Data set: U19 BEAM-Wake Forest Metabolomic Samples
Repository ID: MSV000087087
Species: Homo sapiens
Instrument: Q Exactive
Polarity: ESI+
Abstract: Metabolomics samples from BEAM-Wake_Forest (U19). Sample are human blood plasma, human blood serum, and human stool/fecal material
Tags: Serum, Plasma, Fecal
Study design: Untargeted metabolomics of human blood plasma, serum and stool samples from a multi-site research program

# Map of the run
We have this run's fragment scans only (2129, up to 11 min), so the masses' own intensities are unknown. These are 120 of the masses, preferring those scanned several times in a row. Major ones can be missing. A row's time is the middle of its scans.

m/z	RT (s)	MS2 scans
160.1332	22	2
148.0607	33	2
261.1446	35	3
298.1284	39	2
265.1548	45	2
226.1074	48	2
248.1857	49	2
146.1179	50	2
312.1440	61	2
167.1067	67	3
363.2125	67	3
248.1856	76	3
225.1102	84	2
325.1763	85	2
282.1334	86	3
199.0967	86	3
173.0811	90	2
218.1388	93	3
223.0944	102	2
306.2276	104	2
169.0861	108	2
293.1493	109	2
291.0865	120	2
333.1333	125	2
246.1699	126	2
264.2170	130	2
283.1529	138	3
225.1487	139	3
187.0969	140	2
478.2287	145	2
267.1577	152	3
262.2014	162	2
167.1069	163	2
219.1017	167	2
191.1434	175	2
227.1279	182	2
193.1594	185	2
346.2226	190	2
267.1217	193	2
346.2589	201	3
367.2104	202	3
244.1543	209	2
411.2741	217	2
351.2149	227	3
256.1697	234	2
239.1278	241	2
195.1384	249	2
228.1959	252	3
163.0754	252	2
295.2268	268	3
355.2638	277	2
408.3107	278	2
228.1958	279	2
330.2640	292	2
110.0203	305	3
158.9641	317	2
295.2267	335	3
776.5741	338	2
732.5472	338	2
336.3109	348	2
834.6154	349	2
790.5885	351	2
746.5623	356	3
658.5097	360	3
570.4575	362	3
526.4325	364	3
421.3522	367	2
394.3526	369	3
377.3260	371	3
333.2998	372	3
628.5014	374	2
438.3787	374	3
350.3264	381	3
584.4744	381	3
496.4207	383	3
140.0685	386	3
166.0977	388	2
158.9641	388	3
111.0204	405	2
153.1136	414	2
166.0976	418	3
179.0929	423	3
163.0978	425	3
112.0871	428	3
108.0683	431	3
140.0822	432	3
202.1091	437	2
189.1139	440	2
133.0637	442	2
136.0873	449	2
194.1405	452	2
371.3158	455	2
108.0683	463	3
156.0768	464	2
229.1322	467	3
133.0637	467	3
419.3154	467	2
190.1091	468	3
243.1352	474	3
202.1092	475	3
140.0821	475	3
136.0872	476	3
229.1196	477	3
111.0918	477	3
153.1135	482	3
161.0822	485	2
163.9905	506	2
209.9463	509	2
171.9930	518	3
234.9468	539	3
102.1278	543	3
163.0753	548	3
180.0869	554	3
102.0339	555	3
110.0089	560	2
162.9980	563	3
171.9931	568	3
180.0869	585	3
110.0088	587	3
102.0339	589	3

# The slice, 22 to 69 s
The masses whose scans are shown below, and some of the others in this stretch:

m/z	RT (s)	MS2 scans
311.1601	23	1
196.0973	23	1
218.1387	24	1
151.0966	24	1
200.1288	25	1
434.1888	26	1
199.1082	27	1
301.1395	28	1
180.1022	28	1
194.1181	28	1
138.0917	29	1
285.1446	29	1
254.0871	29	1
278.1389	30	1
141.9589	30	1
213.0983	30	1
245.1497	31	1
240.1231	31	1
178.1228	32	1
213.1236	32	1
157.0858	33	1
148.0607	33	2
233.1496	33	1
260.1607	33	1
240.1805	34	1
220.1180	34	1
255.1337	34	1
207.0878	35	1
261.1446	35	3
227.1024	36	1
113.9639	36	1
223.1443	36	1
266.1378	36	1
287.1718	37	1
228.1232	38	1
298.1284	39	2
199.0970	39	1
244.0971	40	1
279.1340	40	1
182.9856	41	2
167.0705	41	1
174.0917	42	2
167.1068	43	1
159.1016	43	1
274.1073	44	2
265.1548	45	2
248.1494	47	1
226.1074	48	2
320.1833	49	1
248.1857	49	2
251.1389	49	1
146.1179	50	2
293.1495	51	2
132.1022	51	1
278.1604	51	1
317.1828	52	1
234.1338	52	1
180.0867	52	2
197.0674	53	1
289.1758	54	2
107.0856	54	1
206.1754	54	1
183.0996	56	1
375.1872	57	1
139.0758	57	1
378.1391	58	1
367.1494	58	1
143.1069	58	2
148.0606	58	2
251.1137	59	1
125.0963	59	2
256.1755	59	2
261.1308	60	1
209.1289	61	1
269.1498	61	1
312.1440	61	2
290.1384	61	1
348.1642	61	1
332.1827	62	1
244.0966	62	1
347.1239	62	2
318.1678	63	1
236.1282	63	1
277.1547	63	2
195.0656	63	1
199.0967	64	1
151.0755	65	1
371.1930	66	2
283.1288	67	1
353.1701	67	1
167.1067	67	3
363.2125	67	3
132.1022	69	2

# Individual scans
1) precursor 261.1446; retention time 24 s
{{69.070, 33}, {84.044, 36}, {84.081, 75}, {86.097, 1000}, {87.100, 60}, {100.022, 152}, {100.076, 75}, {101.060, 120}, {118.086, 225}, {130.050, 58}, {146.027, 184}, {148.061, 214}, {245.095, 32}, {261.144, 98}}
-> Formula C11H20N2O5, ion [M+H]+. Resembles Leu-Glu (CC(C)CC(N)C(=O)NC(CCC(=O)O)C(=O)O) but not peak for peak; possibly an isomer.
Assigned peaks:
m/z 69.070 C5H9+
m/z 84.044 C4H6NO+
m/z 84.081 C5H10N+
m/z 86.097 C5H12N+
m/z 100.076 C5H10NO+
m/z 118.086 C5H12NO2+
m/z 130.050 C5H8NO3+
m/z 148.061 C5H10NO4+
m/z 261.144 precursor

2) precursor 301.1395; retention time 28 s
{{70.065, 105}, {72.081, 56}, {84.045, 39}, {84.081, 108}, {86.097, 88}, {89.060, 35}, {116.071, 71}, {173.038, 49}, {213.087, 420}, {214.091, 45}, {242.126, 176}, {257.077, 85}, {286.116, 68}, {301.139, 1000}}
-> Likely formula C13H20N2O6 ([M+H]+, ion C13H21N2O6+). Estimated probability 0.97.
Assigned peaks:
m/z 70.065 C4H8N+
m/z 72.081 C4H10N+
m/z 84.045 C4H6NO+
m/z 84.081 C5H10N+
m/z 86.097 C5H12N+
m/z 89.060 C4H9O2+
m/z 116.071 C5H10NO2+
m/z 213.087 C9H13N2O4+
m/z 242.126 C11H18N2O4+•
m/z 257.077 C10H13N2O6+
m/z 286.116 C12H18N2O6+•
m/z 301.139 precursor

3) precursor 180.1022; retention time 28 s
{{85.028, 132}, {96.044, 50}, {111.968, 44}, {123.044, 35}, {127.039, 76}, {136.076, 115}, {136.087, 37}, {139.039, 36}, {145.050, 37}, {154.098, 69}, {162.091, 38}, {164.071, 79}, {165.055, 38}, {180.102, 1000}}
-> Candidate ion formulas, none certain: C10H14NO2+ 0.72. If right, neutral C10H13NO2, [M+H]+. Assuming C10H14NO2+: assigned product ions: 164.071 C9H10NO2+, 162.091 C10H12NO+, 136.076 C8H10NO+, 123.044 C7H7O2+, 96.044 C5H6NO+, 85.028 C4H5O2+. Precursor loses H2O to 162.091.

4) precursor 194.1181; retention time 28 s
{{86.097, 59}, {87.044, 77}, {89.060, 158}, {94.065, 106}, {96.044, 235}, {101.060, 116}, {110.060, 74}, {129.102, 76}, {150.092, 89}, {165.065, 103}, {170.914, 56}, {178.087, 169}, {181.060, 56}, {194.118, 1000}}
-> Likely formula C11H15NO2 ([M+H]+, ion C11H16NO2+). Estimated probability 0.73.
Assigned peaks:
m/z 86.097 C5H12N+
m/z 87.044 C4H7O2+
m/z 94.065 C6H8N+
m/z 96.044 C5H6NO+
m/z 101.060 C5H9O2+
m/z 110.060 C6H8NO+
m/z 150.092 C9H12NO+
m/z 178.087 C10H12NO2+
m/z 194.118 precursor

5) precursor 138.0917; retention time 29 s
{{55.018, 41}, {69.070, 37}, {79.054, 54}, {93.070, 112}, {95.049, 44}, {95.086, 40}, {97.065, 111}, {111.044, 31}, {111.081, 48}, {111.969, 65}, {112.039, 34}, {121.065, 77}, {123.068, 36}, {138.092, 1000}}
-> Ion formula probably C8H12NO+. Estimated probability 0.89.
Assigned peaks:
m/z 55.018 C3H3O+
m/z 69.070 C5H9+
m/z 79.054 C6H7+
m/z 93.070 C7H9+
m/z 95.049 C6H7O+
m/z 95.086 C7H11+
m/z 97.065 C6H9O+
m/z 111.081 C7H11O+
m/z 121.065 C8H9O+
m/z 123.068 C7H9NO+•
m/z 138.092 precursor

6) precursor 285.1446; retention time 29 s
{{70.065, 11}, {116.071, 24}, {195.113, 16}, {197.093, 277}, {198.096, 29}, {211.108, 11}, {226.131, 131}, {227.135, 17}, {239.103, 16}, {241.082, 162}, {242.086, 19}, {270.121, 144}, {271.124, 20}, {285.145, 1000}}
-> Neutral formula C13H20N2O5 ([M+H]+); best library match Palythene, SMILES CC=CNC1=C(OC)C(=NCC(=O)O)CC(O)(CO)C1. Ambiguous: CCC=NC1=C(OC)C(=NCC(=O)O)CC(O)(CO)C1 fits too. (Organic acids and derivatives / Carboxylic acids and derivatives).
Assigned peaks:
m/z 195.113 C10H15N2O2+
m/z 197.093 C9H13N2O3+
m/z 226.131 C11H18N2O3+•
m/z 239.103 C11H15N2O4+
m/z 241.082 C10H13N2O5+
m/z 270.121 C12H18N2O5+•
m/z 285.145 precursor

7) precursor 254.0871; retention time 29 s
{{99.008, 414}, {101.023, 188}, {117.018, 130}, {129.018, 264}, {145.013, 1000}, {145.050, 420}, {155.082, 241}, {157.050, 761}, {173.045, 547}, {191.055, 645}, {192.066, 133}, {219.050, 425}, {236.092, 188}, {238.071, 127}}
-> Ion formula probably C8H16NO8+. Estimated probability 0.81.
Assigned peaks:
m/z 99.008 C4H3O3+
m/z 101.023 C4H5O3+
m/z 117.018 C4H5O4+
m/z 129.018 C5H5O4+
m/z 145.013 C5H5O5+
m/z 145.050 C6H9O4+
m/z 157.050 C7H9O4+
m/z 173.045 C7H9O5+
m/z 191.055 C7H11O6+
m/z 219.050 C8H11O7+

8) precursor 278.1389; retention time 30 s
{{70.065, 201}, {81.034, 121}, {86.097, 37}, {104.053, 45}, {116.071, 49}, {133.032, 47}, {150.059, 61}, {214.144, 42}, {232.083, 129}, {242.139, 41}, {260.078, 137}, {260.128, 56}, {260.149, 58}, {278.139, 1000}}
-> Composition C15H20NO4+; not identified further. A better scan would help confirm this. Estimated probability 0.91.
Assigned peaks:
m/z 70.065 C4H8N+
m/z 81.034 C5H5O+
m/z 86.097 C5H12N+
m/z 116.071 C5H10NO2+
m/z 260.128 C15H18NO3+
m/z 278.139 precursor

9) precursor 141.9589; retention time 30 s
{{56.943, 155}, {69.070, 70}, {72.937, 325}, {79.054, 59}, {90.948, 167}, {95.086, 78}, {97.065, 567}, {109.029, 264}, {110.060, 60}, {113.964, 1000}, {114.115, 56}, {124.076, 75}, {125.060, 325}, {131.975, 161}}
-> Probably not a sample metabolite as such: iron adduct ion, FeC3H4NO2+. Estimated probability 0.97.

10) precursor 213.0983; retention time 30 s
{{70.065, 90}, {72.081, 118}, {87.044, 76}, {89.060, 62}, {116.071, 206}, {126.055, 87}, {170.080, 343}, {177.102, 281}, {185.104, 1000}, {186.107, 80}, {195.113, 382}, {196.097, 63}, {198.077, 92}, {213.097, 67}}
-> Ion formula probably C8H13N4O3+. Estimated probability 0.67.
Structure candidates for C8H12N4O3 [M+H]+, most likely first:
0.39 CN(C=O)c1c(N)n(C)c(=O)n(C)c1=O
0.61 not listed
Assigned peaks:
m/z 70.065 C4H8N+
m/z 72.081 C4H10N+
m/z 87.044 C4H7O2+
m/z 89.060 C4H9O2+
m/z 116.071 C5H10NO2+
m/z 126.055 C6H8NO2+
m/z 170.080 C6H10N4O2+•
m/z 185.104 C7H13N4O2+
m/z 213.097 precursor

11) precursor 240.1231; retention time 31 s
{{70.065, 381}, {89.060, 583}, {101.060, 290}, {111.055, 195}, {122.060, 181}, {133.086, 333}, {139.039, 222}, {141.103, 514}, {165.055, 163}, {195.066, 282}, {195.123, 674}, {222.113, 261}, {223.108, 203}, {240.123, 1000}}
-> Ion formula probably C12H18NO4+. Estimated probability 0.83.
Assigned peaks:
m/z 70.065 C4H8N+
m/z 89.060 C4H9O2+
m/z 101.060 C5H9O2+
m/z 122.060 C7H8NO+
m/z 133.086 C6H13O3+
m/z 139.039 C7H7O3+
m/z 165.055 C9H9O3+
m/z 195.066 C10H11O4+
m/z 222.113 C12H16NO3+
m/z 240.123 precursor

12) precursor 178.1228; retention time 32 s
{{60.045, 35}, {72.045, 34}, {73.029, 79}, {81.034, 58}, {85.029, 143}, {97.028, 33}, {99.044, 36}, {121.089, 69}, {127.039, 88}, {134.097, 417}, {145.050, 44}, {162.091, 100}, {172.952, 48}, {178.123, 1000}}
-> Small ions: 134.097 C9H12N+, 81.034 C5H5O+, 72.045 C3H6NO+, 60.045 C2H6NO+.

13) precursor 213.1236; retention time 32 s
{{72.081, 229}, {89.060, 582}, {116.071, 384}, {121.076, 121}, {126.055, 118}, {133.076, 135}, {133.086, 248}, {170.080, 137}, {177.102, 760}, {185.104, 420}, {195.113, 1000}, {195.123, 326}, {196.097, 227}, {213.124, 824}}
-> Likely formula C10H16N2O3 ([M+H]+, ion C10H17N2O3+). Estimated probability 0.96.
Structure candidates for C10H16N2O3 [M+H]+, most likely first:
0.16 OCCc1cnc(CCO)c(CCO)n1 (in silico)
0.84 not listed
Assigned peaks:
m/z 72.081 C4H10N+
m/z 89.060 C4H9O2+
m/z 116.071 C5H10NO2+
m/z 121.076 C7H9N2+
m/z 126.055 C6H8NO2+
m/z 133.076 C8H9N2+
m/z 133.086 C6H13O3+
m/z 177.102 C10H13N2O+
m/z 195.113 C10H15N2O2+
m/z 196.097 C10H14NO3+
m/z 213.124 precursor

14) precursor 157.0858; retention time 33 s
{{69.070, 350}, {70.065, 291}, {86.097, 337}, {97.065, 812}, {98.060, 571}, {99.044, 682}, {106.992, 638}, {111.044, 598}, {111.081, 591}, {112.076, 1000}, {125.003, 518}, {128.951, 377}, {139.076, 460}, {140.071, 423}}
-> Precursor loses H2O to 139.076, CH2O2 to 111.081, C2H6O to 111.044, C2H4O2 to 97.065. Small ions: 139.076 C8H11O2+, 112.076 C6H10NO+, 111.081 C7H11O+, 111.044 C6H7O2+, 99.044 C5H7O2+, 98.060 C5H8NO+, 97.065 C6H9O+, 69.070 C5H9+.

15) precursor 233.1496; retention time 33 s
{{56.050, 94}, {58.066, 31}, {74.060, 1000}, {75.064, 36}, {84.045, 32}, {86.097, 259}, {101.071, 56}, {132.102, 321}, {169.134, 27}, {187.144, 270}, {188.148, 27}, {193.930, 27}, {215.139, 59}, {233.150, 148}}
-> Likely formula C10H20N2O4 ([M+H]+, ion C10H21N2O4+). Estimated probability 0.99. Likely class: Carboxylic acids and derivatives.
Assigned peaks:
m/z 56.050 C3H6N+
m/z 74.060 C3H8NO+
m/z 86.097 C5H12N+
m/z 101.071 C4H9N2O+
m/z 132.102 C6H14NO2+
m/z 187.144 C9H19N2O2+
m/z 215.139 C10H19N2O3+
m/z 233.150 precursor

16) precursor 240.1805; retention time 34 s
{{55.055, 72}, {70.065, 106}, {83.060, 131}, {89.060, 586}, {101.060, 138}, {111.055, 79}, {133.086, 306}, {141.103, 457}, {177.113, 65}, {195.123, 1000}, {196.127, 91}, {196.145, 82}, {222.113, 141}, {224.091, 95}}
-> Ion formula probably C10H26NO5+. Estimated probability 0.59.
Assigned peaks:
m/z 55.055 C4H7+
m/z 70.065 C4H8N+
m/z 89.060 C4H9O2+
m/z 101.060 C5H9O2+
m/z 177.113 C8H17O4+
m/z 195.123 C8H19O5+

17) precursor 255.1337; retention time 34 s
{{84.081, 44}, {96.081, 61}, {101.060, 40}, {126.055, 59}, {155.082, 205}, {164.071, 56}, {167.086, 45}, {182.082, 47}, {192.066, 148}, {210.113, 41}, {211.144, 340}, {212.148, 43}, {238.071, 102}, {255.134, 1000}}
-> Likely formula C12H18N2O4 ([M+H]+, ion C12H19N2O4+). A better scan would help confirm this. Estimated probability 0.78.
Assigned peaks:
m/z 84.081 C5H10N+
m/z 96.081 C6H10N+
m/z 101.060 C5H9O2+
m/z 126.055 C6H8NO2+
m/z 155.082 C7H11N2O2+
m/z 164.071 C9H10NO2+
m/z 182.082 C9H12NO3+
m/z 192.066 C10H10NO3+
m/z 210.113 C11H16NO3+
m/z 211.144 C11H19N2O2+
m/z 255.134 precursor

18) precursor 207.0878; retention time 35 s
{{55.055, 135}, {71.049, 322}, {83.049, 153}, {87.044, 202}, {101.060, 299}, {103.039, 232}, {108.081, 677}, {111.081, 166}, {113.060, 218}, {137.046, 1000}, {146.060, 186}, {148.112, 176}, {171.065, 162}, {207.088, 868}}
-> Likely formula C9H10N4O2 ([M+H]+, ion C9H11N4O2+). Estimated probability 0.94. Likely class: Imidazopyrimidines.
Assigned peaks:
m/z 55.055 C4H7+
m/z 71.049 C4H7O+
m/z 83.049 C5H7O+
m/z 87.044 C4H7O2+
m/z 101.060 C5H9O2+
m/z 108.081 C7H10N+
m/z 111.081 C7H11O+
m/z 113.060 C6H9O2+
m/z 137.046 C5H5N4O+
m/z 207.088 precursor

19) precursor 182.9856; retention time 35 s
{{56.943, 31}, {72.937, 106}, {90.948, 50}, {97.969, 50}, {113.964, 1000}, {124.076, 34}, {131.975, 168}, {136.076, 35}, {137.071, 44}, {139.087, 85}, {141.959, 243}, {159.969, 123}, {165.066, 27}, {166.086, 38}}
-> Reads as inorganic or metal-containing ion. Estimated probability 0.80.

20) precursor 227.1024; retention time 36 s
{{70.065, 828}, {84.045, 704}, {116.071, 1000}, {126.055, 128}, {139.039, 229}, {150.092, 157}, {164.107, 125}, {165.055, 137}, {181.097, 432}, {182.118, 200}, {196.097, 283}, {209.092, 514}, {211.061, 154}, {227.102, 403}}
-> Likely formula C10H14N2O4 ([M+H]+, ion C10H15N2O4+). Estimated probability 0.93. Likely class: Carboxylic acids and derivatives.
Assigned peaks:
m/z 70.065 C4H8N+
m/z 84.045 C4H6NO+
m/z 116.071 C5H10NO2+
m/z 126.055 C6H8NO2+
m/z 139.039 C7H7O3+
m/z 150.092 C9H12NO+
m/z 165.055 C9H9O3+
m/z 181.097 C9H13N2O2+
m/z 209.092 C10H13N2O3+
m/z 227.102 precursor

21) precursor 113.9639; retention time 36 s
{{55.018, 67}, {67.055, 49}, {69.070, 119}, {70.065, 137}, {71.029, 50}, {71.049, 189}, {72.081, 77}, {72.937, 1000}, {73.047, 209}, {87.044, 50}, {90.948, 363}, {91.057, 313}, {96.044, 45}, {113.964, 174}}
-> Probably not a sample metabolite as such: iron adduct ion, FeC2H4NO+. Estimated probability 0.97.

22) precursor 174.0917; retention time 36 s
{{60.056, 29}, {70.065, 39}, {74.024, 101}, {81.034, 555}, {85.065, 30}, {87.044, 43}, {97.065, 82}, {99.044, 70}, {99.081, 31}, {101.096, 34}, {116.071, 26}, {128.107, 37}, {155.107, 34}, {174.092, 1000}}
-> Ion formula probably C11H12NO+. A better scan would help confirm this. Estimated probability 0.84.
Assigned peaks:
m/z 70.065 C4H8N+
m/z 81.034 C5H5O+
m/z 85.065 C5H9O+
m/z 97.065 C6H9O+
m/z 174.092 precursor

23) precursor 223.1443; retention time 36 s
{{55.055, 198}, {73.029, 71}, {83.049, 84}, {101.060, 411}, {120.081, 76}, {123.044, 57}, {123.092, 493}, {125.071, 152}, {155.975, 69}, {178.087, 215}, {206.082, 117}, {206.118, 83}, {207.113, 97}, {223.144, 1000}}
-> Composition C12H19N2O2+; not identified further. Estimated probability 0.99.
Assigned peaks:
m/z 55.055 C4H7+
m/z 73.029 C3H5O2+
m/z 83.049 C5H7O+
m/z 101.060 C5H9O2+
m/z 120.081 C8H10N+
m/z 123.044 C7H7O2+
m/z 123.092 C7H11N2+
m/z 125.071 C6H9N2O+
m/z 178.087 C10H12NO2+
m/z 206.118 C12H16NO2+
m/z 207.113 C11H15N2O2+
m/z 223.144 precursor

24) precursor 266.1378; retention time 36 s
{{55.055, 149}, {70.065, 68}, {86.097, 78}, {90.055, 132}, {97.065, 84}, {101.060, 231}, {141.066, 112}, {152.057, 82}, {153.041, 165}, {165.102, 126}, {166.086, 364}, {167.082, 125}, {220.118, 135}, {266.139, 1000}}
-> Ion formula probably C14H20NO4+. Estimated probability 0.59.
Assigned peaks:
m/z 55.055 C4H7+
m/z 70.065 C4H8N+
m/z 86.097 C5H12N+
m/z 90.055 C3H8NO2+
m/z 97.065 C6H9O+
m/z 101.060 C5H9O2+
m/z 166.086 C9H12NO2+
m/z 266.139 precursor

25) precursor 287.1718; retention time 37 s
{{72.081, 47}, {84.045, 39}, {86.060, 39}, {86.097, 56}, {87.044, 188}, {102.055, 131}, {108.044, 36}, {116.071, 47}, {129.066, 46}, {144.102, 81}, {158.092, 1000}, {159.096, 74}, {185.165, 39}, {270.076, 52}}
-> Candidate ion formulas, none certain: C12H23N4O4+ 0.09. Small ions: 158.092 C6H12N3O2+, 144.102 C7H14NO2+, 102.055 C4H8NO2+, 87.044 C4H7O2+, 86.097 C5H12N+.

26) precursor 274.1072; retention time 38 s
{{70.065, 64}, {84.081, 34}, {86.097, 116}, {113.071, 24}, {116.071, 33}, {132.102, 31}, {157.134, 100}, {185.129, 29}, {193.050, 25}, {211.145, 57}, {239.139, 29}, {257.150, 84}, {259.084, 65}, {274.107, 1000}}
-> Small ions: 157.134 C8H17N2O+, 132.102 C6H14NO2+, 116.071 C5H10NO2+, 113.071 C5H9N2O+, 86.097 C5H12N+, 84.081 C5H10N+, 70.065 C4H8N+. Often a marker: 86.097 (leucine or isoleucine immonium), 84.081 (lysine or pipecolate immonium), 70.065 (proline immonium); isomers are possible.

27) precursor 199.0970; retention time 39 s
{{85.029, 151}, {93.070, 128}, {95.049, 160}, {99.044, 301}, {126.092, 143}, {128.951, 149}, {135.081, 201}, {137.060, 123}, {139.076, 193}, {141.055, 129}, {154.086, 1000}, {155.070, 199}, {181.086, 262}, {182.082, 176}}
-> Composition C10H15O4+; not identified further. Estimated probability 0.93.
Assigned peaks:
m/z 85.029 C4H5O2+
m/z 93.070 C7H9+
m/z 95.049 C6H7O+
m/z 99.044 C5H7O2+
m/z 135.081 C9H11O+
m/z 137.060 C8H9O2+
m/z 139.076 C8H11O2+
m/z 141.055 C7H9O3+
m/z 155.070 C8H11O3+
m/z 181.086 C10H13O3+

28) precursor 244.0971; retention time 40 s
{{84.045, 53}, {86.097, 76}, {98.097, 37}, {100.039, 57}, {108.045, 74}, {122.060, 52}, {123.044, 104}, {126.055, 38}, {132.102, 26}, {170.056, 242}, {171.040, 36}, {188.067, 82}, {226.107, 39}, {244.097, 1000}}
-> Composition C14H14NO3+; not identified further. A better scan would help confirm this.

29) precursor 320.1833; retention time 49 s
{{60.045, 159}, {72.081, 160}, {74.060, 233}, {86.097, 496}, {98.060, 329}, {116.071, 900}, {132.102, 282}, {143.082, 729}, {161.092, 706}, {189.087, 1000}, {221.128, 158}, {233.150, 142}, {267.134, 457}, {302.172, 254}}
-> Small ions: 161.092 C6H13N2O3+, 143.082 C6H11N2O2+, 132.102 C6H14NO2+, 116.071 C5H10NO2+, 98.060 C5H8NO+, 86.097 C5H12N+, 74.060 C3H8NO+, 72.081 C4H10N+, 60.045 C2H6NO+. Often a marker: 86.097 (leucine or isoleucine immonium); isomers are possible.

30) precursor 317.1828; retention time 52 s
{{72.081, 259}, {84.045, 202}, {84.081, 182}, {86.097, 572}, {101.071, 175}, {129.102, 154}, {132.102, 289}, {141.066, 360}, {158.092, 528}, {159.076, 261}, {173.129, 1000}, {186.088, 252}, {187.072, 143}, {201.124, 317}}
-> Likely formula C13H24N4O5 ([M+H]+, ion C13H25N4O5+). Estimated probability 0.97.
Structure candidates for C13H24N4O5 [M+H]+, most likely first:
0.06 Asn-Ala-Ile, CCC(C)C(NC(=O)C(C)NC(=O)C(N)CC(N)=O)C(=O)O
0.04 Asn-Ala-Leu, CC(C)CC(NC(=O)C(C)NC(=O)C(N)CC(N)=O)C(=O)O
0.90 not listed
Assigned peaks:
m/z 72.081 C4H10N+
m/z 84.045 C4H6NO+
m/z 84.081 C5H10N+
m/z 86.097 C5H12N+
m/z 101.071 C4H9N2O+
m/z 129.102 C6H13N2O+
m/z 132.102 C6H14NO2+
m/z 141.066 C6H9N2O2+
m/z 158.092 C6H12N3O2+
m/z 159.076 C6H11N2O3+
m/z 173.129 C8H17N2O2+
m/z 186.088 C7H12N3O3+
m/z 187.072 C7H11N2O4+
m/z 201.124 C9H17N2O3+

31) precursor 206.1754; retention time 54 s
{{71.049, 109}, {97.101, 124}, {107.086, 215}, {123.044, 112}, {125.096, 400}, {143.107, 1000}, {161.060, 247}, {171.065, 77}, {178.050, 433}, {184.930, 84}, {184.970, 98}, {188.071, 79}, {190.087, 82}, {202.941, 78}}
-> Likely formula C10H20O3 ([M+NH4]+, ion C10H24NO3+). Estimated probability 0.92.
Assigned peaks:
m/z 71.049 C4H7O+
m/z 97.101 C7H13+
m/z 107.086 C8H11+
m/z 125.096 C8H13O+
m/z 143.107 C8H15O2+

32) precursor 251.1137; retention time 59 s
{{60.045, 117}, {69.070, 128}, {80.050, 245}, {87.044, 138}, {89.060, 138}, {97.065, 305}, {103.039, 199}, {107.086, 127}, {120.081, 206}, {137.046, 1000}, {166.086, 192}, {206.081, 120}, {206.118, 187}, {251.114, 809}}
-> Ion formula probably C11H15N4O3+. Estimated probability 0.59.
Assigned peaks:
m/z 60.045 C2H6NO+
m/z 69.070 C5H9+
m/z 80.050 C5H6N+
m/z 87.044 C4H7O2+
m/z 97.065 C6H9O+
m/z 103.039 C4H7O3+
m/z 107.086 C8H11+
m/z 120.081 C8H10N+
m/z 137.046 C5H5N4O+
m/z 166.086 C9H12NO2+
m/z 251.114 precursor

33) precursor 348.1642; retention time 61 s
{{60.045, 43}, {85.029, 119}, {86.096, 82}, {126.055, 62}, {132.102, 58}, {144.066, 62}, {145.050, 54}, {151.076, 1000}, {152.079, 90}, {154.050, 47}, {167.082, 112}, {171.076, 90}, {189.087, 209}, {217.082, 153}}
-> Likely formula C15H22O8 ([M+NH4]+, ion C15H26NO8+). Estimated probability 0.97.
Assigned peaks:
m/z 85.029 C4H5O2+
m/z 145.050 C6H9O4+
m/z 151.076 C9H11O2+
m/z 154.050 C7H8NO3+

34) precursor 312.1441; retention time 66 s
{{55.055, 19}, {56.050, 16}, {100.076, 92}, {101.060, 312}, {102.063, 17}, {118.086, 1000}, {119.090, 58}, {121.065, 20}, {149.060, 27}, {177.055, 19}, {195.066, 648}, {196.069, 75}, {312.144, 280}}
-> Ion formula probably C15H22NO6+. Estimated probability 0.66.
Assigned peaks:
m/z 100.076 C5H10NO+
m/z 101.060 C5H9O2+
m/z 118.086 C5H12NO2+
m/z 195.066 C10H11O4+
m/z 312.144 precursor

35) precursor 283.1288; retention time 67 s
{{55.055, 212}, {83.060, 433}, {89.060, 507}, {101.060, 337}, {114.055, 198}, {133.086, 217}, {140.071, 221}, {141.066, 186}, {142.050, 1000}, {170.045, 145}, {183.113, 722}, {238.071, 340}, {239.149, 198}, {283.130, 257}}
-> Ion formula probably C13H19N2O5+. Estimated probability 0.85.
Assigned peaks:
m/z 55.055 C4H7+
m/z 83.060 C4H7N2+
m/z 89.060 C4H9O2+
m/z 101.060 C5H9O2+
m/z 114.055 C5H8NO2+
m/z 133.086 C6H13O3+
m/z 140.071 C7H10NO2+
m/z 141.066 C6H9N2O2+
m/z 142.050 C6H8NO3+
m/z 170.045 C7H8NO4+
m/z 183.113 C9H15N2O2+
m/z 238.071 C11H12NO5+
m/z 283.130 precursor

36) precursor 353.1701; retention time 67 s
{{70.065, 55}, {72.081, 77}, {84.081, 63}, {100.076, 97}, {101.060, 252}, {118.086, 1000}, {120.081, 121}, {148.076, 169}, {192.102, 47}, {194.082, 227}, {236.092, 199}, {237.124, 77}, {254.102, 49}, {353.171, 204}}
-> Candidate ion formulas, none certain: C17H25N2O6+ 0.21. Small ions: 120.081 C8H10N+, 118.086 C5H12NO2+, 101.060 C5H9O2+, 100.076 C5H10NO+, 84.081 C5H10N+, 72.081 C4H10N+, 70.065 C4H8N+.

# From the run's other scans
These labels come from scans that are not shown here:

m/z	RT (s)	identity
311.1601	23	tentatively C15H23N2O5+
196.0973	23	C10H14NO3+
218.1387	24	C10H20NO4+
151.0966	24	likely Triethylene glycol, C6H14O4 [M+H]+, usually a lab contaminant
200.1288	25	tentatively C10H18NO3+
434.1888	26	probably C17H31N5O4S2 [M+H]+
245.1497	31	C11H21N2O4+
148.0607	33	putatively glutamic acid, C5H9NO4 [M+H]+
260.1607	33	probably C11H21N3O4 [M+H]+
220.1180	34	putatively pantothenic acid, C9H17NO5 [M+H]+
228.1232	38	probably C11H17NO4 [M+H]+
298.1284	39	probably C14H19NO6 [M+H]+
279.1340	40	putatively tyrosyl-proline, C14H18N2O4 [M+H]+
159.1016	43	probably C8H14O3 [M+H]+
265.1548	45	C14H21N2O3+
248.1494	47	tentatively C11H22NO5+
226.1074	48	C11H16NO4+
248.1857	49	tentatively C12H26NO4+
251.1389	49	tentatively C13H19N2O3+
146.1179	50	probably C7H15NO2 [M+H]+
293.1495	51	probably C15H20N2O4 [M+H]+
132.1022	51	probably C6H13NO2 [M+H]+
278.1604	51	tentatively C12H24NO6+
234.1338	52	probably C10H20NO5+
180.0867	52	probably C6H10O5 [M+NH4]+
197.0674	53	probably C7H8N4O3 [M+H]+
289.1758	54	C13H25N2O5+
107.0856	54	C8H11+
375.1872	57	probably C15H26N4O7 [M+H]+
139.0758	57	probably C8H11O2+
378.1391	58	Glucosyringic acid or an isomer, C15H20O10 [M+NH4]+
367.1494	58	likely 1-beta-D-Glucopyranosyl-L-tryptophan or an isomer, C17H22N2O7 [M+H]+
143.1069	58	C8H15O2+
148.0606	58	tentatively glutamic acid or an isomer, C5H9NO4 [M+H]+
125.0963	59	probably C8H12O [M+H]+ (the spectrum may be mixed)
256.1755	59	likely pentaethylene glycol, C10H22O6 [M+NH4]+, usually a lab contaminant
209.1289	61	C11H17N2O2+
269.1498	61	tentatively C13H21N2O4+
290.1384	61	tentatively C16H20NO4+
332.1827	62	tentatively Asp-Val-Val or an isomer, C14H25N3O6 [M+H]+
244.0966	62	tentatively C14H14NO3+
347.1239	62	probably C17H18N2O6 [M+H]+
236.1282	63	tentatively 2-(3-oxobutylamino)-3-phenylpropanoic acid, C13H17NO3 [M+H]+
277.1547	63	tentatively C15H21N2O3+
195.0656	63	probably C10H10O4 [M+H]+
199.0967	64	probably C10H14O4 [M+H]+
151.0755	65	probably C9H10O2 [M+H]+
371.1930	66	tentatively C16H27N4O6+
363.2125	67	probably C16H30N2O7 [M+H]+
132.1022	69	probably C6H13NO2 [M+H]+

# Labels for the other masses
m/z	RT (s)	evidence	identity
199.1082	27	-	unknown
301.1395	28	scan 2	probably C13H20N2O6 [M+H]+
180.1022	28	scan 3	unknown
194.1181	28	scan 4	probably C11H15NO2 [M+H]+
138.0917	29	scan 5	tentatively C8H12NO+
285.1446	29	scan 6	putatively Palythene or an isomer, C13H20N2O5 [M+H]+
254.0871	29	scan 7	tentatively C8H16NO8+
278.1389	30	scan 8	probably C15H20NO4+
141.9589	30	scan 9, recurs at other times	probably an iron adduct ion (perhaps background, or a peak's tail)
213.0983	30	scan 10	tentatively C8H13N4O3+
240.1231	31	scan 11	tentatively C12H18NO4+
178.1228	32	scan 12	unknown
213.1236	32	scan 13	probably C10H16N2O3 [M+H]+
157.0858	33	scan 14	unknown
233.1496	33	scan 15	probably C10H20N2O4 [M+H]+
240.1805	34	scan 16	tentatively C10H26NO5+
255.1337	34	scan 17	probably C12H18N2O4 [M+H]+
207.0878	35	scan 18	probably C9H10N4O2 [M+H]+
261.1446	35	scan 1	tentatively Leu-Glu or an isomer, C11H20N2O5 [M+H]+
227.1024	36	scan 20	probably C10H14N2O4 [M+H]+
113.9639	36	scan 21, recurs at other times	probably an iron adduct ion (perhaps background, or a peak's tail)
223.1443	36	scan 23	C12H19N2O2+
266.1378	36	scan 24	tentatively C14H20NO4+
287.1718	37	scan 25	unknown
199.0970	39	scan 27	C10H15O4+
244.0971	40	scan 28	probably C14H14NO3+
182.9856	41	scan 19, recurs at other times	probably an inorganic or metal-containing ion (perhaps background, or a peak's tail)
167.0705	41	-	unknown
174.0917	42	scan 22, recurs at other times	tentatively C11H12NO+ (perhaps background, or a peak's tail)
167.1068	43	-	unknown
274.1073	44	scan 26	unknown
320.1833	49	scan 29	unknown
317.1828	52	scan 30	probably C13H24N4O5 [M+H]+
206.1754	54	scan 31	probably C10H20O3 [M+NH4]+
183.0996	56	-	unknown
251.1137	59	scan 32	tentatively C11H15N4O3+
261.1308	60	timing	probably [M+Na]+ of the molecule that gives 256.1755 (likely pentaethylene glycol), usually a lab contaminant
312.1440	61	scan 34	tentatively C15H22NO6+
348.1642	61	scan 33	probably C15H22O8 [M+NH4]+
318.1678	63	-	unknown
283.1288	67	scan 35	tentatively C13H19N2O5+
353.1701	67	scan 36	unknown
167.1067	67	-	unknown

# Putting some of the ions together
- At 59 s, 2 masses probably come from one molecule, likely pentaethylene glycol (C10H22O6), usually a lab contaminant: 256.1755 [M+NH4]+ and 261.1308 [M+Na]+.